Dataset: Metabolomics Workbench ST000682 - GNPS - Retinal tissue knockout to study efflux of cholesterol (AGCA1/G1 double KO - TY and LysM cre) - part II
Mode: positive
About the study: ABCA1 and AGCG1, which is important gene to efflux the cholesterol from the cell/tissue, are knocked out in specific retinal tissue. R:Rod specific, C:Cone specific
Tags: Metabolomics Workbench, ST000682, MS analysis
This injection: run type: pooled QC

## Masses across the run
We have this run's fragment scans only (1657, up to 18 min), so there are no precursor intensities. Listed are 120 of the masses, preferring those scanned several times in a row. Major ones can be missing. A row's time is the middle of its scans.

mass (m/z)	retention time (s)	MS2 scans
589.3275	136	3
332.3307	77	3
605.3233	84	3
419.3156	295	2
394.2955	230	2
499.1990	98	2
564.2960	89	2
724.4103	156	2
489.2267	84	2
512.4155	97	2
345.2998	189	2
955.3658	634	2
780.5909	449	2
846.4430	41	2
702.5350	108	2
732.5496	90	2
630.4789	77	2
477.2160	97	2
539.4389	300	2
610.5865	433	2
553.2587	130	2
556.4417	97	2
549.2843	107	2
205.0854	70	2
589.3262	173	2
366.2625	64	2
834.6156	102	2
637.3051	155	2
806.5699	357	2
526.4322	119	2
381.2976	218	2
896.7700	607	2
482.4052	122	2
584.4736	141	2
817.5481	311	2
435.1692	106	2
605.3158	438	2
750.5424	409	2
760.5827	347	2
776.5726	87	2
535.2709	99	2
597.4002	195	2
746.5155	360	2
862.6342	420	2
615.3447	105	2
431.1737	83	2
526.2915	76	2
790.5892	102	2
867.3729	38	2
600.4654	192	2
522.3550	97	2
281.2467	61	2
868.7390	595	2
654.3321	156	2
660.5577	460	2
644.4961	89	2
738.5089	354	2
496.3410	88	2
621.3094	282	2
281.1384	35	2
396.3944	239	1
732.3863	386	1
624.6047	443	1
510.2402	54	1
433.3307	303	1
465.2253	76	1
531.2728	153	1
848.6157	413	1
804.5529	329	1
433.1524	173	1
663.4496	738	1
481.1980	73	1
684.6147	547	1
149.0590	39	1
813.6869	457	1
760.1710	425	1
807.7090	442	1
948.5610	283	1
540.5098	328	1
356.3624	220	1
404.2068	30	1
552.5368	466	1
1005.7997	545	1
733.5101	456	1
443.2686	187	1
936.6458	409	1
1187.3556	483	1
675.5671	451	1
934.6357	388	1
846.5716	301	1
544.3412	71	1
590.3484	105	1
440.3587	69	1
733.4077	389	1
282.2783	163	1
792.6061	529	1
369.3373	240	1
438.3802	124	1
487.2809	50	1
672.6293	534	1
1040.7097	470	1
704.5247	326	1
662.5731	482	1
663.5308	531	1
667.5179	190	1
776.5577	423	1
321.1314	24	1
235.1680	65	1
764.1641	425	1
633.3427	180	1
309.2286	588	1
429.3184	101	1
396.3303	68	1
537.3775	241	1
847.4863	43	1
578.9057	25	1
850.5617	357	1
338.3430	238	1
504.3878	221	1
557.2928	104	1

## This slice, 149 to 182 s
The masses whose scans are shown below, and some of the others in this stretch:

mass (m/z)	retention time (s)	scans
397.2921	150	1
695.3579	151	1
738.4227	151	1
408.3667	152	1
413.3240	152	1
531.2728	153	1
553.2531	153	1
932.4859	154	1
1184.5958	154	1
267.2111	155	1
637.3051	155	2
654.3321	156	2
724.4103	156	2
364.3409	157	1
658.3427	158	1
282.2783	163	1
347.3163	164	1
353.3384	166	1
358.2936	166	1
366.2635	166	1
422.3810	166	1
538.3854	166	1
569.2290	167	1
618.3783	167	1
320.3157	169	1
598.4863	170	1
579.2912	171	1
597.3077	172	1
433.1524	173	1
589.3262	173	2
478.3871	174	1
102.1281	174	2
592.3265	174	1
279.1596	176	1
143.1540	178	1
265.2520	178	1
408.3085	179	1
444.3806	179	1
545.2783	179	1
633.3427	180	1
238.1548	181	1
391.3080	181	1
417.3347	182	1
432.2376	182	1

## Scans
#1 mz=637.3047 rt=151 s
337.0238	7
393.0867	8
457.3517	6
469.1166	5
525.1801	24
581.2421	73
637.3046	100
Precursor loses C4H8 to 581.2421. Ion formula probably C33H51O8P2+. Another ion of the same compound would help confirm this.

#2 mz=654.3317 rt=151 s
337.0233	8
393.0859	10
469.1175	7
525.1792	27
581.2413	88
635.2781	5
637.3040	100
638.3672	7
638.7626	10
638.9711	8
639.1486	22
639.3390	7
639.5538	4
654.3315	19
Precursor loses NH3 to 637.3040. Tentatively CC(C)(C)c1ccc(OP2(=O)OCC3(CO2)COP(=O)(Oc2ccc(C(C)(C)C)cc2C(C)(C)C)OC3)c(C(C)(C)C)c1 (C33H50O8P2, [M+NH4]+).
Candidates for C33H50O8P2 [M+NH4]+, with the chance of each: CC(C)(C)c1ccc(OP2(=O)OCC3(CO2)COP(=O)(Oc2ccc(C(C)(C)C)cc2C(C)(C)C)OC3)c(C(C)(C)C)c1 (62%) | something else (38%)

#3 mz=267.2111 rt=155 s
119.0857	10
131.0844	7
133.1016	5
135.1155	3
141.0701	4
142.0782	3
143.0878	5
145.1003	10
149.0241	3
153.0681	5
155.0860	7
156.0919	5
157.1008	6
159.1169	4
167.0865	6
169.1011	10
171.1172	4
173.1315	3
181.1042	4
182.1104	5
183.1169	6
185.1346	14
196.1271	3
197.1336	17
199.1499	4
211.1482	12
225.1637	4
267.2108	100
Peaks explained: 211.1482 C16H19+, 197.1336 C15H17+, 183.1169 C14H15+, 169.1011 C13H13+, 155.0860 C12H11+, 119.0857 C9H11+. Ion formula C20H27+; adduct and structure open.

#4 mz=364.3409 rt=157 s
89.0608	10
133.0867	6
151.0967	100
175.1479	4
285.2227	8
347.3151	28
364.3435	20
Precursor loses NH3 to 347.3151. Assigned ions: 347.3151 C20H43O4+, 175.1479 C13H19+, 151.0967 C6H15O4+. [M+NH4]+ of C20H42O4; probably 2-[2-(2-tetradecoxyethoxy)ethoxy]ethanol, CCCCCCCCCCCCCCOCCOCCOCCO or a near isomer. Class: Organooxygen compounds.

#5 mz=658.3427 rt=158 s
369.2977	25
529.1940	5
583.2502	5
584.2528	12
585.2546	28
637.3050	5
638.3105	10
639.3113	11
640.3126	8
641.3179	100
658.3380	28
Precursor loses NH3 to 641.3179. Ranked ion formulas (unconfirmed): C39H46F2N3O4+, score 0.09.

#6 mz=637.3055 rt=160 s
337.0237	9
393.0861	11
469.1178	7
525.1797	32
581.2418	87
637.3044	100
Comes out with scan 2, and the two masses fit one molecule, C33H50O8P2, as [M+NH4]+ there and [M+H]+ here. That would make the ion C33H51O8P2+.

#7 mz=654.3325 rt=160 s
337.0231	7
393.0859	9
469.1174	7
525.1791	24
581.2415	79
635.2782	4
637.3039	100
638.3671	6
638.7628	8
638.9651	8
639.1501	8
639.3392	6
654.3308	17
Precursor loses NH3 to 637.3039. Tentatively CC(C)(C)c1ccc(OP2(=O)OCC3(CO2)COP(=O)(Oc2ccc(C(C)(C)C)cc2C(C)(C)C)OC3)c(C(C)(C)C)c1 (C33H50O8P2, [M+NH4]+). This scan alone may not settle the call.
Candidates for C33H50O8P2 [M+NH4]+, with the chance of each: CC(C)(C)c1ccc(OP2(=O)OCC3(CO2)COP(=O)(Oc2ccc(C(C)(C)C)cc2C(C)(C)C)OC3)c(C(C)(C)C)c1 (58%) | something else (42%)

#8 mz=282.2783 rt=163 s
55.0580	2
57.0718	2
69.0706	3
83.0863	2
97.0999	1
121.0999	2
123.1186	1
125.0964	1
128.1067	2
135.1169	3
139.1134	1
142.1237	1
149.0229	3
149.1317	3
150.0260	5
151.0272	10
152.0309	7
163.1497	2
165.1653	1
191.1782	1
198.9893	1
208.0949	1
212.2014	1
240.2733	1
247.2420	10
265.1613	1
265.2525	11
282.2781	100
Precursor loses NH3 to 265.2525, H2O + NH3 to 247.2420. Ion formula probably C18H36NO+.

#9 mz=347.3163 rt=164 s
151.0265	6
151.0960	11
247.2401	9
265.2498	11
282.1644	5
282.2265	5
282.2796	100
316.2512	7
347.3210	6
Ion formula probably C20H43O4+. This scan alone may not settle the call. Some main peaks are unassigned, so the spectrum may be mixed.

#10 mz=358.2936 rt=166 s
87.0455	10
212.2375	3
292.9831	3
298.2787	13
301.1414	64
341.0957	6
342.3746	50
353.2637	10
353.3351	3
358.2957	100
Ion formula probably C20H40NO4+. This spectrum alone may not be enough to confirm it. Some main peaks are unassigned, so the spectrum may be mixed.

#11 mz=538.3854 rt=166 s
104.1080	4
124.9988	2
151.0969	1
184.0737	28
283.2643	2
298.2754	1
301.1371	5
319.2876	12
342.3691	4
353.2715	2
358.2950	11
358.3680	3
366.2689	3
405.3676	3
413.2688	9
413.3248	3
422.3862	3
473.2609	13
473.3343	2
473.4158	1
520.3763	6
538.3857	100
Fragment formulas: 358.2950 C20H40NO4+, 184.0737 C5H15NO4P+. Lipid: LPC 19:0 (C27H56NO7P, [M+H]+). The spectrum gives chain length, not branching or attachment site.

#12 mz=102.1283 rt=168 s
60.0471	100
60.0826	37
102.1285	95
Ion formula probably C6H16N+.

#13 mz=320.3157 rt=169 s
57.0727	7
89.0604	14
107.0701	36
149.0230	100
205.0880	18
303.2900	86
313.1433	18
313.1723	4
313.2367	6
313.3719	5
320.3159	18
Precursor loses NH3 to 303.2900. Ion formula C18H42NO3+; adduct and structure open. This scan alone may not settle the call.

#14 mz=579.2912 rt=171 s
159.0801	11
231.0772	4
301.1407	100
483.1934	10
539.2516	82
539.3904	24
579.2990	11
Ion formula probably C32H44NaO8+.

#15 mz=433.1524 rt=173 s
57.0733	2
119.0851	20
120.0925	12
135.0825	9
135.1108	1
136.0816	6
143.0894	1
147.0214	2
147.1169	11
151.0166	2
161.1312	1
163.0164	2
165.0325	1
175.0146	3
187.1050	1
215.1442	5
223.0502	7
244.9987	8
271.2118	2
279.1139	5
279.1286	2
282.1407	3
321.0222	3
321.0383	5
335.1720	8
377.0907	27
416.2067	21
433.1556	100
Precursor loses C4H8 to 377.0907. By mass alone: 147.1169 C11H15+, 119.0851 C9H11+.

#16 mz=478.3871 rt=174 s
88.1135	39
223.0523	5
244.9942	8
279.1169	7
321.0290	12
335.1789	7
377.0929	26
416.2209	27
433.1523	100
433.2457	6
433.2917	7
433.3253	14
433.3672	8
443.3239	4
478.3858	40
Ion formula probably C29H52NO4+. This scan alone may not settle the call. Some main peaks are unassigned, so the spectrum may be mixed.

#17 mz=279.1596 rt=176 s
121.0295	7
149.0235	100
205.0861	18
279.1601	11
[M+H]+ of C16H22O4; a weak lead is Dibutyl phthalate, CCCCOC(=O)c1ccccc1C(=O)OCCCC or something close to it. Class: Benzene and substituted derivatives.
Candidates for C16H22O4 [M+H]+, with the chance of each: Dibutyl phthalate, CCCCOC(=O)c1ccccc1C(=O)OCCCC (36%) | Butyl isobutyl phthalate, CCCCOC(=O)c1ccccc1C(=O)OCC(C)C (9%) | Octyl hydrogen phthalate, CCCCCCCCOC(=O)c1ccccc1C(=O)O (7%) | Diisobutyl phthalate, CC(C)COC(=O)c1ccccc1C(=O)OCC(C)C (3%) | something else (45%)

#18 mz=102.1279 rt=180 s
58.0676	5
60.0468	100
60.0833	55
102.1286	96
Ion formula probably C6H16N+. Some main peaks are unassigned, so the spectrum may be mixed.

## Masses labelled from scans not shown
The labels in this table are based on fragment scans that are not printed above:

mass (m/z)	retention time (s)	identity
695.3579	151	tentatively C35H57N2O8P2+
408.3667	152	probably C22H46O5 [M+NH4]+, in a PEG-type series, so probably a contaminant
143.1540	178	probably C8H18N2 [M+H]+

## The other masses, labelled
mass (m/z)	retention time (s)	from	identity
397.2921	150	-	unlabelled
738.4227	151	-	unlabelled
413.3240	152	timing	probably [M+Na]+ of the molecule that gives 408.3667 (C22H46O5), in a PEG-type series, so probably a contaminant
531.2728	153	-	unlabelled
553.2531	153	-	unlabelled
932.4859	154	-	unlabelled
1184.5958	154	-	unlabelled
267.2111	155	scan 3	C20H27+
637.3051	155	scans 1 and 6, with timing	probably [M+H]+ of the molecule that gives 654.3321 (C33H50O8P2), usually a lab contaminant
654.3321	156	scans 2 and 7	tentatively CC(C)(C)c1ccc(OP2(=O)OCC3(CO2)COP(=O)(Oc2ccc(C(C)(C)C)cc2C(C)(C)C)OC3)c(C(C)(C)C)c1, C33H50O8P2 [M+NH4]+, usually a lab contaminant
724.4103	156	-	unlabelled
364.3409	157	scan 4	likely 2-[2-(2-tetradecoxyethoxy)ethoxy]ethanol or an isomer, C20H42O4 [M+NH4]+, usually a lab contaminant
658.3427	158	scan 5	unlabelled
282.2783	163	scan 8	tentatively C18H36NO+
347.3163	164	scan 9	tentatively C20H43O4+ (the spectrum may be mixed)
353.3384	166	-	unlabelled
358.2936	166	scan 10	tentatively C20H40NO4+ (the spectrum may be mixed)
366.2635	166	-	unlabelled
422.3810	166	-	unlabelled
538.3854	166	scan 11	LPC 19:0, C27H56NO7P [M+H]+
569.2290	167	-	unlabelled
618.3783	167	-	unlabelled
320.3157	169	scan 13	probably C18H42NO3+, in a PEG-type series, so probably a contaminant
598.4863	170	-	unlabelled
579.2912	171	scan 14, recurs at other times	tentatively C32H44NaO8+ (perhaps background, or a peak's tail)
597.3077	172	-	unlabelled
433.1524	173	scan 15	unlabelled
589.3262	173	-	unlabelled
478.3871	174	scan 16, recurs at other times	tentatively C29H52NO4+ (the spectrum may be mixed) (perhaps background, or a peak's tail)
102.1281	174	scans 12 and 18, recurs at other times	tentatively C6H16N+ (perhaps background, or a peak's tail)
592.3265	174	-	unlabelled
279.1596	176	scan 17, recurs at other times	tentatively Dibutyl phthalate or an isomer, C16H22O4 [M+H]+, usually a lab contaminant (perhaps background, or a peak's tail)
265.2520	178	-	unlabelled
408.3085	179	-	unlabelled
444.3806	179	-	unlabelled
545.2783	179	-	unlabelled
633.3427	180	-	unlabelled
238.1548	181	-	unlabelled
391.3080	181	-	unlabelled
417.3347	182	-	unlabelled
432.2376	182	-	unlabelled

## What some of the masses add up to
- At 152 s, 2 masses probably come from one molecule, C22H46O5, in a PEG-type series, so probably a contaminant: 408.3667 [M+NH4]+ and 413.3240 [M+Na]+.
- At 156 s, 2 masses probably come from one molecule, tentatively CC(C)(C)c1ccc(OP2(=O)OCC3(CO2)COP(=O)(Oc2ccc(C(C)(C)C)cc2C(C)(C)C)OC3)c(C(C)(C)C)c1 (C33H50O8P2), usually a lab contaminant: 654.3321 [M+NH4]+ and 637.3051 [M+H]+.